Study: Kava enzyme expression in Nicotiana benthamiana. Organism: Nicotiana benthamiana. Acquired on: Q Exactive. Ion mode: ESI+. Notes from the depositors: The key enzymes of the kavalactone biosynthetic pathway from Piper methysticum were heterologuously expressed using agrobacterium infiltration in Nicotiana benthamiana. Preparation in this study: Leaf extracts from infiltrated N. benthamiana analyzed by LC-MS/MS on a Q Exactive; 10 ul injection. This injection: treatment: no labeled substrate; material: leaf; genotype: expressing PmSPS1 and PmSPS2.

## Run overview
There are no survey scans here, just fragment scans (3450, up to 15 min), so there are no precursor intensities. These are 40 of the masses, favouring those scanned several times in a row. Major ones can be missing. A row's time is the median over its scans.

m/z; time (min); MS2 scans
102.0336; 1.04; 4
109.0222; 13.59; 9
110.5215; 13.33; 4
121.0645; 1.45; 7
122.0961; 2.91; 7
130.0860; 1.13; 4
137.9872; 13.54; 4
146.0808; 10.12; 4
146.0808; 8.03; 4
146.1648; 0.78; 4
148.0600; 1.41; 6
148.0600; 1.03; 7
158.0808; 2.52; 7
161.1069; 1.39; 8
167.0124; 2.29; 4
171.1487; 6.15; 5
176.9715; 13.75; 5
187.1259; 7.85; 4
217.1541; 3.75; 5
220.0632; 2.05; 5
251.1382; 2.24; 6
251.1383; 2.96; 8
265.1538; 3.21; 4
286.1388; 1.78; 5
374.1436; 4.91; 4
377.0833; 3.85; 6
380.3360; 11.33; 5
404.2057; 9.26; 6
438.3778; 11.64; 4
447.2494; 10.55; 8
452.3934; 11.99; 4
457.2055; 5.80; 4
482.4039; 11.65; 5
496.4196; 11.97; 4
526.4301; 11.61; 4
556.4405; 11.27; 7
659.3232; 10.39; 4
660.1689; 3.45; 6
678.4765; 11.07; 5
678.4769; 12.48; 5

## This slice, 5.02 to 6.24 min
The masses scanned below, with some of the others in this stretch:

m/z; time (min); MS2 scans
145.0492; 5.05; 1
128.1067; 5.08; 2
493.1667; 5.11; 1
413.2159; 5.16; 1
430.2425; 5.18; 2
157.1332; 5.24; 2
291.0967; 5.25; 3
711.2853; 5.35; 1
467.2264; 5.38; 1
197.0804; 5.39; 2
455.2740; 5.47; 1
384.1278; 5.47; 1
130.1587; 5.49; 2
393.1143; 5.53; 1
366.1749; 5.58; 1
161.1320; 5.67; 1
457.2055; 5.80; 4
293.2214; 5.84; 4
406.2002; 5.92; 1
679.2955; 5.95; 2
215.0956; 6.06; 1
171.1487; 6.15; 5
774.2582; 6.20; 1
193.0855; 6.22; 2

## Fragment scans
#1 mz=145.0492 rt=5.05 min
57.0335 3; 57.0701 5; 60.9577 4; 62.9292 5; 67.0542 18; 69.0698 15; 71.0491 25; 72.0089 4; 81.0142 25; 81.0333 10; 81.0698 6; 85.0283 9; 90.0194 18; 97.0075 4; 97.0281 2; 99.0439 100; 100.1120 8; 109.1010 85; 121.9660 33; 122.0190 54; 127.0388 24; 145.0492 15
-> Ion formula C6H9O4+; adduct and structure open. Much of the strong signal is not assigned to this ion.

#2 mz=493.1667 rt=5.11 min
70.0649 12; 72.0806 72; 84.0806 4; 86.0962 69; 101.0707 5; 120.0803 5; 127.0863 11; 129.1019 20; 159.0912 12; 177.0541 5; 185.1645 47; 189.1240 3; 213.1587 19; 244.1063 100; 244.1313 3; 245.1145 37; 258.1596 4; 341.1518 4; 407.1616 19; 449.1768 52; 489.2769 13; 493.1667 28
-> Precursor loses CO2 to 449.1768. Low-mass fragments fit 159.0912 C10H11N2+, 129.1019 C6H13N2O+, 127.0863 C6H11N2O+, 86.0962 C5H12N+, 72.0806 C4H10N+, 70.0649 C4H8N+. Ranked ion formulas (unconfirmed): C20H25N6O9+, score 0.15.

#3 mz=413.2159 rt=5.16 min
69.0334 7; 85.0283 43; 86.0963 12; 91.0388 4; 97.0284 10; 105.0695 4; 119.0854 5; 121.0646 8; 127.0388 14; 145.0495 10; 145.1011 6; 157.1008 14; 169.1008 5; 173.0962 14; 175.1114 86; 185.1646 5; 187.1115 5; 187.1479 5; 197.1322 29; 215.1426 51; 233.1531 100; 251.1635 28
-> Precursor loses C6H10O5 to 251.1635, C6H12O6 to 233.1531. Low-mass fragments fit 169.1008 C13H13+, 157.1008 C12H13+, 145.1011 C11H13+, 145.0495 C6H9O4+, 127.0388 C6H7O3+, 121.0646 C8H9O+, 119.0854 C9H11+, 97.0284 C5H5O2+, 86.0963 C5H12N+, 85.0283 C4H5O2+, 69.0334 C4H5O+.

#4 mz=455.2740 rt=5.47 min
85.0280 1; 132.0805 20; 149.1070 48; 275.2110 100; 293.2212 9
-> Likely formula C23H38N2O7 ([M+H]+, ion C23H39N2O7+). Confidence 0.80.
Annotated peaks:
  293.2212 C17H29N2O2+
  275.2110 C17H27N2O+
  149.1070 C9H13N2+
  132.0805 C9H10N+

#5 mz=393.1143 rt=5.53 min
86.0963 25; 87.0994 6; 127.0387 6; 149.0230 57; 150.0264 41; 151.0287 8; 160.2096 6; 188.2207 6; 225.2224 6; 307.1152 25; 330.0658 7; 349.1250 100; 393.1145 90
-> Precursor loses CO2 to 349.1250, C3H2O3 to 307.1152. Low-mass fragments fit 127.0387 C6H7O3+, 86.0963 C5H12N+.

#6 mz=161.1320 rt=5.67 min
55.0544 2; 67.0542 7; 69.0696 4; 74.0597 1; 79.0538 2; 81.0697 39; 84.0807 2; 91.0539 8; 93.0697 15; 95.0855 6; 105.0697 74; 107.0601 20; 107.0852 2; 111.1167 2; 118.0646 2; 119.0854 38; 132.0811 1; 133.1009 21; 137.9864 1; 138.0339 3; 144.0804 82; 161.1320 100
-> Ion formula C12H17+; adduct and structure open. Confidence 0.99.
Annotated peaks:
  161.1320 C12H17+ (precursor)
  133.1009 C10H13+ (loss of C2H4)
  119.0854 C9H11+ (loss of C3H6)
  105.0697 C8H9+ (loss of C4H8)
  95.0855 C7H11+ (loss of C5H6)
  93.0697 C7H9+ (loss of C5H8)
  91.0539 C7H7+ (loss of C5H10)
  81.0697 C6H9+ (loss of C6H8)
  69.0696 C5H9+ (loss of C7H8)
  67.0542 C5H7+ (loss of C7H10)

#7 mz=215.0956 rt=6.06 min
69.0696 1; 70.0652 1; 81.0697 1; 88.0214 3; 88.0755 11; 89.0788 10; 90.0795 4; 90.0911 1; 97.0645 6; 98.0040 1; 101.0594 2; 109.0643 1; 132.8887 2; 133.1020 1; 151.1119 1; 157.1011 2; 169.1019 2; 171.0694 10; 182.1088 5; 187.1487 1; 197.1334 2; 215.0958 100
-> Likely formula C8H14N4OS ([M+H]+, ion C8H15N4OS+). Confidence 0.72.
Annotated peaks:
  215.0958 C8H15N4OS+ (precursor)
  171.0694 C6H11N4S+ (loss of C2H4O)
  97.0645 C6H9O+
  90.0911 C4H12NO+
  88.0755 C4H10NO+
  88.0214 C3H6NS+
  81.0697 C6H9+
  70.0652 C4H8N+
  69.0696 C5H9+

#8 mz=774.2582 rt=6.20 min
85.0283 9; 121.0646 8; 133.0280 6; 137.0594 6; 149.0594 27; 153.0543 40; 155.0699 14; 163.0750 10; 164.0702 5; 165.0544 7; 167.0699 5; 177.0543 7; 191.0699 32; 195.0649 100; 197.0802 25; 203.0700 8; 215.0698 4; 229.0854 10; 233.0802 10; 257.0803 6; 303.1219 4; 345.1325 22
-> Ion formula probably C37H44NO17+. Confidence 0.74.
Annotated peaks:
  345.1325 C19H21O6+
  303.1219 C17H19O5+
  257.0803 C15H13O4+
  233.0802 C13H13O4+
  229.0854 C14H13O3+
  203.0700 C12H11O3+
  197.0802 C10H13O4+
  195.0649 C10H11O4+
  191.0699 C11H11O3+
  177.0543 C10H9O3+
  167.0699 C9H11O3+
  165.0544 C9H9O3+
  164.0702 C9H10NO2+
  163.0750 C10H11O2+
  155.0699 C8H11O3+
  153.0543 C8H9O3+
  149.0594 C9H9O2+
  137.0594 C8H9O2+
  133.0280 C8H5O2+
  121.0646 C8H9O+
  85.0283 C4H5O2+

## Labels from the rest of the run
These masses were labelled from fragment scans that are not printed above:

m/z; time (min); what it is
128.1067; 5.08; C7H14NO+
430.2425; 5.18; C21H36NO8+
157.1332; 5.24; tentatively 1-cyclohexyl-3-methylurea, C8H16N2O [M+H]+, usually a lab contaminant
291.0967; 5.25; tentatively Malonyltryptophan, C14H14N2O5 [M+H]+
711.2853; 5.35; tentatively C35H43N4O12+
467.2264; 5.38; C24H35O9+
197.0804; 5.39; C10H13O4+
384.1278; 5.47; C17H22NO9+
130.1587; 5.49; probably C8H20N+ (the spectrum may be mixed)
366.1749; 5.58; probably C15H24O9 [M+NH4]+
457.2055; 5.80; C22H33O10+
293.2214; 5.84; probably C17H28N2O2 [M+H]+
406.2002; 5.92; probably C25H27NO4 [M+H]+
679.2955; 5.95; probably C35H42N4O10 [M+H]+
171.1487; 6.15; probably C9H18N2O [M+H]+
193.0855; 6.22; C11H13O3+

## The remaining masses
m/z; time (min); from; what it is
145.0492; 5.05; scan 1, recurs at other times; probably C6H9O4+ (the spectrum may be mixed) (perhaps background, or a peak's tail)
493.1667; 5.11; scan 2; unassigned
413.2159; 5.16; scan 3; unassigned
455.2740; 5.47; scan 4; probably C23H38N2O7 [M+H]+
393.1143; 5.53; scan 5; unassigned
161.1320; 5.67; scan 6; C12H17+
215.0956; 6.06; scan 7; probably C8H14N4OS [M+H]+
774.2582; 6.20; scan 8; tentatively C37H44NO17+